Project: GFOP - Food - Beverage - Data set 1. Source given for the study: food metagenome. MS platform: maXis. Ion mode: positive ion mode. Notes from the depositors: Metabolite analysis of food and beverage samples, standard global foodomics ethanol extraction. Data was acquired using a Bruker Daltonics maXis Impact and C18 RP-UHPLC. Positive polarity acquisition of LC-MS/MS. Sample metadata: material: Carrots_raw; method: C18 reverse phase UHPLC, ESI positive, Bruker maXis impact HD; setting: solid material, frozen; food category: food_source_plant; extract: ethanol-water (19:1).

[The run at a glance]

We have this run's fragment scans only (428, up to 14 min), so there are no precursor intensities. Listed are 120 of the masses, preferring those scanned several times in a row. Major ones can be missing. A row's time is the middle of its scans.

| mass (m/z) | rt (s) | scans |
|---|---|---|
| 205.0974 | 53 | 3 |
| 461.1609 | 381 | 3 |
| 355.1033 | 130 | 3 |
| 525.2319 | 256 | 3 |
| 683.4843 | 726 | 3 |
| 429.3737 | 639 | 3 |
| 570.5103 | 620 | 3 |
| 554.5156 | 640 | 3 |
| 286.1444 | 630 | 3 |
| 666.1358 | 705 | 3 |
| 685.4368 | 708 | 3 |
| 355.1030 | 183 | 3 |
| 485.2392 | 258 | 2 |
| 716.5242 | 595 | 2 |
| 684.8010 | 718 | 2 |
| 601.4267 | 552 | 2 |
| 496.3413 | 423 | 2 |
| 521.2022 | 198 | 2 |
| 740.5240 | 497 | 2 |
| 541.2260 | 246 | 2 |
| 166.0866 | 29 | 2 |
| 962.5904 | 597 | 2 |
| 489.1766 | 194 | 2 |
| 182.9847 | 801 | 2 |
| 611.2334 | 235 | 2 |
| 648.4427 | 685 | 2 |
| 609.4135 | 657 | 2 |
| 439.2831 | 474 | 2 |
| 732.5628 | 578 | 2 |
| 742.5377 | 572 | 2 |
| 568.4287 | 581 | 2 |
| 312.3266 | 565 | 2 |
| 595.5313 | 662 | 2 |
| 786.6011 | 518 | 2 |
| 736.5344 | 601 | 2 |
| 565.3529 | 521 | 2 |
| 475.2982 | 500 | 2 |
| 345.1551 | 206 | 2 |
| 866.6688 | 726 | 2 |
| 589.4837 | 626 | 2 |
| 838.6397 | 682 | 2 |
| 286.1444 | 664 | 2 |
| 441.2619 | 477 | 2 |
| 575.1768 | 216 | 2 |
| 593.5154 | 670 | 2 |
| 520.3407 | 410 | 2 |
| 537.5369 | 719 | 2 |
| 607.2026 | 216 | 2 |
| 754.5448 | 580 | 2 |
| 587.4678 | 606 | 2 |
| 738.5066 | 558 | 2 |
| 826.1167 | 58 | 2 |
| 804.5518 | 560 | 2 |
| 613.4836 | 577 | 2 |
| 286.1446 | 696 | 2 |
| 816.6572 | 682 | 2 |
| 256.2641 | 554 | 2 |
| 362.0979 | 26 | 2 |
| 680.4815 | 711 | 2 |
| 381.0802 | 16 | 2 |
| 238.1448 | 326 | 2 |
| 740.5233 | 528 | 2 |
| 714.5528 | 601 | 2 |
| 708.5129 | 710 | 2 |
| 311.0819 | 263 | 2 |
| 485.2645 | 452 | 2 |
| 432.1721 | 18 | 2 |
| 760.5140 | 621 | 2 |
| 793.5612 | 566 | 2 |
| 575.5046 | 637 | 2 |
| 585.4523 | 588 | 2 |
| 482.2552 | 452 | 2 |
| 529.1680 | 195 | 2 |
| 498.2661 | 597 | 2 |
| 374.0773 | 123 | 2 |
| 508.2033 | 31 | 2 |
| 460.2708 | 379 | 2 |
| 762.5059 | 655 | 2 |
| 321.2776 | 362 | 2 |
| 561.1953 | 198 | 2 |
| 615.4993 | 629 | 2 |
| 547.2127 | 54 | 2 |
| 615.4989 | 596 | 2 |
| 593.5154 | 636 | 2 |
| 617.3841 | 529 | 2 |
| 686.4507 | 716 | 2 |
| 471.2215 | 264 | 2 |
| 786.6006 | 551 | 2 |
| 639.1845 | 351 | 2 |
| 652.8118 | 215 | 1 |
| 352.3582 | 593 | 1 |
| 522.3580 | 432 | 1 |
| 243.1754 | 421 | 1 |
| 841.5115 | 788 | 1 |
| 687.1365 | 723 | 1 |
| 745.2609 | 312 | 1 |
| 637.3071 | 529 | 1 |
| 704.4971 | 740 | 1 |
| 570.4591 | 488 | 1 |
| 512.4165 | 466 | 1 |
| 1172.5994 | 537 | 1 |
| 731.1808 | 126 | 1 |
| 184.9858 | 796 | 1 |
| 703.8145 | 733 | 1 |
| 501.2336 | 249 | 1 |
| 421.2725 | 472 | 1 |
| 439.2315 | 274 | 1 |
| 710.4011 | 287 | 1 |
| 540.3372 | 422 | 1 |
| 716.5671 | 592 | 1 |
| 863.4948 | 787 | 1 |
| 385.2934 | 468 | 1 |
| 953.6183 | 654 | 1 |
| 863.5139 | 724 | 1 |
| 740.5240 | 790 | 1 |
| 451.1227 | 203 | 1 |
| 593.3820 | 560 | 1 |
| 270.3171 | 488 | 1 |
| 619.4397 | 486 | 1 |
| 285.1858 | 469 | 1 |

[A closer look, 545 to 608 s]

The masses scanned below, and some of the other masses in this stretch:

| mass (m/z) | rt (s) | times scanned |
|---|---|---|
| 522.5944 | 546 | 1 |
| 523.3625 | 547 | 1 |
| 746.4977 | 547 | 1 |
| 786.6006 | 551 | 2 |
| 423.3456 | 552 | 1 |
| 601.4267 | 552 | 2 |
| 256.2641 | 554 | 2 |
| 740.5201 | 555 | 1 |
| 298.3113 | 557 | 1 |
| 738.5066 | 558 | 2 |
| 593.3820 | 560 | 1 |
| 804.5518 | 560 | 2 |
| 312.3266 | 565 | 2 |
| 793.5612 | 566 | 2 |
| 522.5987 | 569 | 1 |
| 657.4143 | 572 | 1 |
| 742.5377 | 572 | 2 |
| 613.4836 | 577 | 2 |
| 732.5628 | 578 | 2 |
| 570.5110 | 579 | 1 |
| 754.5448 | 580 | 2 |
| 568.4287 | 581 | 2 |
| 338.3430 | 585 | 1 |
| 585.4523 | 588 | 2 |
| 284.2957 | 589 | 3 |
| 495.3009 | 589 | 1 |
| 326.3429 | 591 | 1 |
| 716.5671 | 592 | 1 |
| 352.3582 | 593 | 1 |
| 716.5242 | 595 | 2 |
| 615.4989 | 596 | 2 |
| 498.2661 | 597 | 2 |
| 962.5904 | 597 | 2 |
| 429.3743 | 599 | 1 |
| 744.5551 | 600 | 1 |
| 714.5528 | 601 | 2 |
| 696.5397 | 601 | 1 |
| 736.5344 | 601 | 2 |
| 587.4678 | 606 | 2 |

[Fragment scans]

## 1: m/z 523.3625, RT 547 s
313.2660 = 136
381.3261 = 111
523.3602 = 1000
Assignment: Ion formula probably C28H52NaO7+. A better scan would help confirm this.

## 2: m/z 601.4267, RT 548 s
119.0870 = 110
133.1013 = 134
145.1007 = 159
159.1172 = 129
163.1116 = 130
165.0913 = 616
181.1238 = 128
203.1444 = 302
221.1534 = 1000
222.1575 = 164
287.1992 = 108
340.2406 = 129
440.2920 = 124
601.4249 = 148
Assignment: Ion formula probably C40H57O4+. (p = 0.79).
Fragment ions: 133.1013 C10H13+; 145.1007 C11H13+; 159.1172 C12H15+; 163.1116 C11H15O+; 165.0913 C10H13O2+; 221.1534 C14H21O2+; 287.1992 C19H27O2+; 340.2406 C23H32O2+•; 440.2920 C28H40O4+•; 601.4249 C40H57O4+ (precursor)

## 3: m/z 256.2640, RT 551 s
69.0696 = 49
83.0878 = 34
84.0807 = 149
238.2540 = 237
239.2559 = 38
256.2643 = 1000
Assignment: A weak lead: SPB 16:1;O, C16H33NO, [M+H]+. (p = 0.53).
Fragment ions: 69.0696 C5H9+; 84.0807 C5H10N+; 238.2540 C16H32N+ loss of H2O; 256.2643 C16H34NO+ (precursor)

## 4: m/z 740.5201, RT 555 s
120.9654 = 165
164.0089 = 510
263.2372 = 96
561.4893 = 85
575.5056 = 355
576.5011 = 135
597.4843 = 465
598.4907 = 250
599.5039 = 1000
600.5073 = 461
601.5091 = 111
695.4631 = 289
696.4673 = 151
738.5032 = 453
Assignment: Ion C39H76NNaO8P+, likely [M+Na]+ of C39H76NO8P; structure open. (p = 0.76). Likely class: Glycerophospholipids.
Fragment ions: 164.0089 C2H8NNaO4P+; 263.2372 C18H31O+; 561.4893 C36H65O4+; 575.5056 C37H67O4+; 598.4907 C33H70NNaO4P+; 695.4631 C37H69NaO8P+ loss of C2H7N

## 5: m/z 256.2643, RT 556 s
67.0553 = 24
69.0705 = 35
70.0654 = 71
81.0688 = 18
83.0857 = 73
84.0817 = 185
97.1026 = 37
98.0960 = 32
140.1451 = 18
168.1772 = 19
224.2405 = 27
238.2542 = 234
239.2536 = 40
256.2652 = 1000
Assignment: Precursor loses H2O to 238.2542. Fragments with one fitting formula: 98.0960 C6H12N+, 83.0857 C6H11+, 70.0654 C4H8N+, 69.0705 C5H9+. No confident formula. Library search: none.

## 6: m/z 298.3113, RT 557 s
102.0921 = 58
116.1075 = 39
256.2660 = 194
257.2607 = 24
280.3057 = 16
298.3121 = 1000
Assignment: Composition C19H40NO+; not identified further. A better scan would help confirm this.

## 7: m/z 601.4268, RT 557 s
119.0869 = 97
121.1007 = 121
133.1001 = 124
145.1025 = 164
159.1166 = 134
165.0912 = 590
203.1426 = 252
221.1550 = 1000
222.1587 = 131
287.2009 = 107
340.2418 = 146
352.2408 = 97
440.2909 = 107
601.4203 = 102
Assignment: Ion formula probably C40H57O4+. A better scan would help confirm this.

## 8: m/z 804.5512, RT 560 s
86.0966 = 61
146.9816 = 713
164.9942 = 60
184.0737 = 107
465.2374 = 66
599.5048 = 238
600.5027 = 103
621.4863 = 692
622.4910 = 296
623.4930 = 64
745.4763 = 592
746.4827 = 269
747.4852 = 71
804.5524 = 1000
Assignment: A weak lead: PC 36:4, C44H80NO8P, [M+Na]+. (p = 0.50).
Fragment ions: 86.0966 C5H12N+; 146.9816 C2H5NaO4P+; 465.2374 C23H39NaO6P+; 599.5048 C39H67O4+; 745.4763 C41H71NaO8P+ loss of C3H9N; 746.4827 C41H72NaO8P+•; 804.5524 C44H80NNaO8P+ (precursor)

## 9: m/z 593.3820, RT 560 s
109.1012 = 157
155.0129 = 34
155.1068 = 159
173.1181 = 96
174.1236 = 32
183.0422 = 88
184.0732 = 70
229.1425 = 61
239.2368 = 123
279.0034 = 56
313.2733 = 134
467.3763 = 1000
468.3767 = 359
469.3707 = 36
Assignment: Ion formula probably C30H58O9P+. This ion alone may not settle the call.

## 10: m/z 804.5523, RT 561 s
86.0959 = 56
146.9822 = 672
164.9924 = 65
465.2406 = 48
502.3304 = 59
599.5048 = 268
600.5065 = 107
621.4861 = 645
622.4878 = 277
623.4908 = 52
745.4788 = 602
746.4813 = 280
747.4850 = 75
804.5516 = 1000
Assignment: Ion C44H80NNaO8P+, likely [M+Na]+ of C44H80NO8P; structure open. (p = 0.81).
Fragment ions: 86.0959 C5H12N+; 146.9822 C2H5NaO4P+; 164.9924 C2H7NaO5P+; 465.2406 C25H38O6P+; 502.3304 C26H49NO6P+; 599.5048 C39H67O4+; 745.4788 C41H71NaO8P+ loss of C3H9N; 804.5516 C44H80NNaO8P+ (precursor)

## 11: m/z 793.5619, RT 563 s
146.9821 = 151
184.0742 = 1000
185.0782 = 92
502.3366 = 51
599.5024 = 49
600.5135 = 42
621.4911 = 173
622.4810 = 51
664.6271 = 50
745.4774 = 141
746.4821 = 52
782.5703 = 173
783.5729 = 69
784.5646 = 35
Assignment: Ion formula probably C45H79NO8P+. What was isolated is the M+1 isotope of that ion. (p = 0.50)

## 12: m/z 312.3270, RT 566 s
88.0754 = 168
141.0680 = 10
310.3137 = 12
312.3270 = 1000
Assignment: Ion C20H42NO+, likely [M+H]+ of C20H41NO; structure open. (p = 0.70).
Fragment ions: 88.0754 C4H10NO+; 312.3270 C20H42NO+ (precursor)

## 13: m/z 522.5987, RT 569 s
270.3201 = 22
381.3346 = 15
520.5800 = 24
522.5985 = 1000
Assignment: Composition C36H76N+; not identified further.

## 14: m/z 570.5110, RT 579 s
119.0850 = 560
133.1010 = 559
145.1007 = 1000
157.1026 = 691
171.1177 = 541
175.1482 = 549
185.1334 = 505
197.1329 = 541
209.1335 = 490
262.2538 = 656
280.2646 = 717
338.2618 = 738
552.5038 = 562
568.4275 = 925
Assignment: Ion C34H68NO5+, likely [M+H]+ of C34H67NO5; structure open. A better scan would help confirm this. (p = 0.89).
Fragment ions: 119.0850 C9H11+; 133.1010 C10H13+; 145.1007 C11H13+; 171.1177 C13H15+; 175.1482 C13H19+; 185.1334 C14H17+; 197.1329 C15H17+; 262.2538 C18H32N+; 280.2646 C18H34NO+

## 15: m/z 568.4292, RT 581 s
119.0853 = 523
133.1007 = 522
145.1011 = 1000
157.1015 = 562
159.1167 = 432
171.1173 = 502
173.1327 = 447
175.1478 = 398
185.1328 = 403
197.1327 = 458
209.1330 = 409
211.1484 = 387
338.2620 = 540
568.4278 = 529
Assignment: Fragments with one fitting formula: 173.1327 C13H17+, 171.1173 C13H15+, 159.1167 C12H15+, 157.1015 C12H13+, 145.1011 C11H13+, 133.1007 C10H13+, 119.0853 C9H11+. Candidate ion formulas, none certain: C36H59NO2P+, score 0.14. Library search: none.

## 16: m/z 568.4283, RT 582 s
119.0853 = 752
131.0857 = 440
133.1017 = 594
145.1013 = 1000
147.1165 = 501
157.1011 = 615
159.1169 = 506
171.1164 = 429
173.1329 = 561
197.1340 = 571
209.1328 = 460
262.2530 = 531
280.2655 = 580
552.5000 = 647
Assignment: Fragments with one fitting formula: 173.1329 C13H17+, 171.1164 C13H15+, 159.1169 C12H15+, 157.1011 C12H13+, 147.1165 C11H15+, 145.1013 C11H13+, 133.1017 C10H13+, 131.0857 C10H11+, 119.0853 C9H11+. No confident formula. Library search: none.

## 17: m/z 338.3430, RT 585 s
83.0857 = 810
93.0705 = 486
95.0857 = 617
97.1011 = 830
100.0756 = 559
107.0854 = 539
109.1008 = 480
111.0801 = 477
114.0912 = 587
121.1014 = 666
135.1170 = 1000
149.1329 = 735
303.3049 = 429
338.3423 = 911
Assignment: Ion C22H44NO+, likely [M+H]+ of C22H43NO; structure open. (p = 0.97). Likely class: Fatty Acyls.
Fragment ions: 83.0857 C6H11+; 93.0705 C7H9+; 95.0857 C7H11+; 97.1011 C7H13+; 100.0756 C5H10NO+; 107.0854 C8H11+; 109.1008 C8H13+; 111.0801 C7H11O+; 114.0912 C6H12NO+; 121.1014 C9H13+; 135.1170 C10H15+; 149.1329 C11H17+; 303.3049 C22H39+ loss of H2O + NH3; 338.3423 C22H44NO+ (precursor)

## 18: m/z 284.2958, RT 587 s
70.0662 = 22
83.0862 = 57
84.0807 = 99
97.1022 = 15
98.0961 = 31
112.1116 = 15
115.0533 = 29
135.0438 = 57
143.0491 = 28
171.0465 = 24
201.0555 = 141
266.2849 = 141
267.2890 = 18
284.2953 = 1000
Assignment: Ion C18H38NO+, likely [M+H]+ of C18H37NO; structure open. (p = 0.85).
Fragment ions: 83.0862 C6H11+; 84.0807 C5H10N+; 98.0961 C6H12N+; 112.1116 C7H14N+; 266.2849 C18H36N+ loss of H2O; 284.2953 C18H38NO+ (precursor)

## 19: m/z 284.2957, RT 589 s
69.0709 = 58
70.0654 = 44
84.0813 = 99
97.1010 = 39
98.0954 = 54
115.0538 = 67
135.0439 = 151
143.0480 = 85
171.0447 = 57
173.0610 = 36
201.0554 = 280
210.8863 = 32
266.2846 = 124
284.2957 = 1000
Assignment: Ion C18H38NO+, likely [M+H]+ of C18H37NO; structure open.

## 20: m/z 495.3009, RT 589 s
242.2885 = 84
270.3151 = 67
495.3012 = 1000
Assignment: Ion formula probably C33H39N2O2+. A better scan would help confirm this.

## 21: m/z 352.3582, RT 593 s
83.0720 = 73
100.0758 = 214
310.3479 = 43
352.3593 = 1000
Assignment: Ion formula probably C23H46NO+. (p = 0.51).
Fragment ions: 100.0758 C5H10NO+; 310.3479 C21H44N+ loss of C2H2O; 352.3593 C23H46NO+ (precursor)

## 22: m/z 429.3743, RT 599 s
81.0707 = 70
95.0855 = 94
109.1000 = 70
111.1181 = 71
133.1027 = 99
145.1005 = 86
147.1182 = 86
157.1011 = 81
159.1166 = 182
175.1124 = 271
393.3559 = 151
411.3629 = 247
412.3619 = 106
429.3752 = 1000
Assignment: Precursor loses H2O to 411.3629. Candidate ion formulas, none certain: C29H49O2+, score 0.94. Under C29H49O2+: assigned ions: 411.3629 C29H47O+, 175.1124 C12H15O+, 159.1166 C12H15+, 157.1011 C12H13+, 145.1005 C11H13+, 95.0855 C7H11+, 81.0707 C6H9+. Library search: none.

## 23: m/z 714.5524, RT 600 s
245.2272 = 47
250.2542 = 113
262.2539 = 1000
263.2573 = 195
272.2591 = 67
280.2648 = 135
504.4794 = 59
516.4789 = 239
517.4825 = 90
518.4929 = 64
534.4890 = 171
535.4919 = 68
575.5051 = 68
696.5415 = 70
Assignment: A weak lead: HexCer 34:2;O3, C40H75NO9, [M+H]+. (p = 0.53).
Fragment ions: 245.2272 C18H29+; 262.2539 C18H32N+; 272.2591 C16H34NO2+; 280.2648 C18H34NO+; 504.4794 C33H62NO2+; 516.4789 C34H62NO2+; 518.4929 C34H64NO2+; 534.4890 C34H64NO3+; 575.5051 C37H67O4+; 696.5415 C40H74NO8+ loss of H2O

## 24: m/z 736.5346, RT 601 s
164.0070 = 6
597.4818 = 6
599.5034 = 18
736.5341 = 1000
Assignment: Comes out with scan 23, and the two masses fit one molecule, C40H75NO9, as [M+H]+ there and [M+Na]+ here. Likely the lipid HexCer 34:2;O3 (C40H75NO9, [M+Na]+). This ion alone may not settle the call. (p = 0.85).
Fragment ions: 164.0070 C6H5NaO4+•; 736.5341 C40H75NNaO9+ (precursor)

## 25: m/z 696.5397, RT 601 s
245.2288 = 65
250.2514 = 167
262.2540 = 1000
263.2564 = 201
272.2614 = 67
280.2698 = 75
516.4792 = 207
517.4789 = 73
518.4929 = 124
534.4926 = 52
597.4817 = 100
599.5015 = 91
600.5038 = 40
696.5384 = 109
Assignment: Elutes with scan 23, and the two masses fit one molecule, C40H75NO9, as [M+H]+ there and [M+H-H2O]+ here. Going by this scan only: Likely the lipid HexCer 34:3;O2 (C40H73NO8, [M+H]+). A better scan would help confirm this. (p = 0.74).
Fragment ions: 262.2540 C18H32N+; 516.4792 C34H62NO2+; 517.4789 C38H61+; 518.4929 C34H64NO2+; 599.5015 C39H67O4+; 696.5384 C40H74NO8+ (precursor)

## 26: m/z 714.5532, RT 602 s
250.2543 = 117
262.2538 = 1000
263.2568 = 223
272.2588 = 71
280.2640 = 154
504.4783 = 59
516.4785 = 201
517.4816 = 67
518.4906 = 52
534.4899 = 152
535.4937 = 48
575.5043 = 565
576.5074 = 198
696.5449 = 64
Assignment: Appears at about the same time as scan 24, and together they fit one molecule, C40H75NO9, as [M+Na]+ there and [M+H]+ here. A weak lead: HexCer 34:2;O3, C40H75NO9, [M+H]+. (p = 0.54).
Fragment ions: 262.2538 C18H32N+; 272.2588 C16H34NO2+; 280.2640 C18H34NO+; 504.4783 C33H62NO2+; 516.4785 C34H62NO2+; 518.4906 C34H64NO2+; 534.4899 C34H64NO3+; 575.5043 C37H67O4+

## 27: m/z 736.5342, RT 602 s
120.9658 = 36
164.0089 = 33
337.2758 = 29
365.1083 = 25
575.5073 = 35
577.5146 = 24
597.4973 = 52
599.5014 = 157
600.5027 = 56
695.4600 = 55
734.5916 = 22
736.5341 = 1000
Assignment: Elutes with scan 23, and the two masses fit one molecule, C40H75NO9, as [M+H]+ there and [M+Na]+ here. Likely the lipid HexCer 34:2;O3 (C40H75NO9, [M+Na]+). This ion alone may not settle the call. (p = 0.83).
Fragment ions: 164.0089 C6H5NaO4+•; 337.2758 C24H35N+•; 577.5146 C35H70NaO4+; 736.5341 C40H75NNaO9+ (precursor)

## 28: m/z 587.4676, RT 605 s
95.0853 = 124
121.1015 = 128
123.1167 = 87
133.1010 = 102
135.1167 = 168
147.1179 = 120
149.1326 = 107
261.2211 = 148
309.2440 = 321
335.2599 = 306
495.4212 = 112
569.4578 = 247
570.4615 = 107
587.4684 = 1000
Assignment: Composition C37H63O5+; not identified further. (p = 0.98). Likely class: Glycerolipids.
Fragment ions: 95.0853 C7H11+; 121.1015 C9H13+; 123.1167 C9H15+; 133.1010 C10H13+; 135.1167 C10H15+; 149.1326 C11H17+; 261.2211 C18H29O+; 495.4212 C34H55O2+ loss of C3H8O3; 569.4578 C37H61O4+ loss of H2O; 587.4684 C37H63O5+ (precursor)

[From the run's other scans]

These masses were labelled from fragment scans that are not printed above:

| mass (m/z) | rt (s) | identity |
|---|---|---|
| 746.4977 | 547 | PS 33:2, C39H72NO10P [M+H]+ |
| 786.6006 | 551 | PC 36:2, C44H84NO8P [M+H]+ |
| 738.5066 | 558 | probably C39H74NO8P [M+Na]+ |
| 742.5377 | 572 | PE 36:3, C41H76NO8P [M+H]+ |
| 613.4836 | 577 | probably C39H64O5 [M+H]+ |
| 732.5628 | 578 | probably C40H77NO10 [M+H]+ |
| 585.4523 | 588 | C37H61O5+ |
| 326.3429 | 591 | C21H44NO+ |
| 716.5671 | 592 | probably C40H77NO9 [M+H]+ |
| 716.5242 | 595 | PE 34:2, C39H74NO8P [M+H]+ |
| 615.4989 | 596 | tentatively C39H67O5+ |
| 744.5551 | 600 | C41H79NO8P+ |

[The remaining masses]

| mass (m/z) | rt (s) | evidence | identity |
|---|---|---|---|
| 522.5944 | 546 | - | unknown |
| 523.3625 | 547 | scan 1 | tentatively C28H52NaO7+ |
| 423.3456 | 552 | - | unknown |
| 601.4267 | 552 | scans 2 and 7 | tentatively C40H57O4+ |
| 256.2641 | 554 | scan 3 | tentatively SPB 16:1;O, C16H33NO [M+H]+ |
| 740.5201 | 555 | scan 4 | probably C39H76NO8P [M+Na]+ |
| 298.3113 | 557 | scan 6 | probably C19H40NO+ |
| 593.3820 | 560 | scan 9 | tentatively C30H58O9P+ |
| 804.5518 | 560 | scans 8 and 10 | tentatively PC 36:4, C44H80NO8P [M+Na]+ |
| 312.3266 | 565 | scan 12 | probably C20H41NO [M+H]+ |
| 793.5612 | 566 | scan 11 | perhaps an isotope peak of C45H79NO8P+ |
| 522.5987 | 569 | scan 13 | probably C36H76N+ |
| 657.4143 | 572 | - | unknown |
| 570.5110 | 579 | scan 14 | probably C34H67NO5 [M+H]+ |
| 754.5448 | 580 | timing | probably [M+Na]+ of the molecule that gives 732.5628 (C40H77NO10) |
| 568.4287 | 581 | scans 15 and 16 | unknown |
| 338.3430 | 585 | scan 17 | probably C22H43NO [M+H]+ |
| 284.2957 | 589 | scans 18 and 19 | probably C18H37NO [M+H]+ |
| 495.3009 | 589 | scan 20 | tentatively C33H39N2O2+ |
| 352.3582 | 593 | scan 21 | tentatively C23H46NO+ |
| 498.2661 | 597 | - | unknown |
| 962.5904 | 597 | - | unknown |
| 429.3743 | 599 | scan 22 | unknown |
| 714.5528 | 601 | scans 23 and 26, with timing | probably [M+H]+ of the molecule that gives 736.5344 (likely HexCer 34:2;O3) |
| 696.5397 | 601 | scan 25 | likely HexCer 34:3;O2, C40H73NO8 [M+H]+ |
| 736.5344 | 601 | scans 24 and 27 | likely HexCer 34:2;O3, C40H75NO9 [M+Na]+ |
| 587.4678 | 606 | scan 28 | C37H63O5+ |

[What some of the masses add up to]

- At 578 s, 2 masses probably come from one molecule, C40H77NO10: 732.5628 [M+H]+ and 754.5448 [M+Na]+.
- At 601 s, 2 masses probably come from one molecule, likely HexCer 34:2;O3 (C40H75NO9): 736.5344 [M+Na]+ and 714.5528 [M+H]+.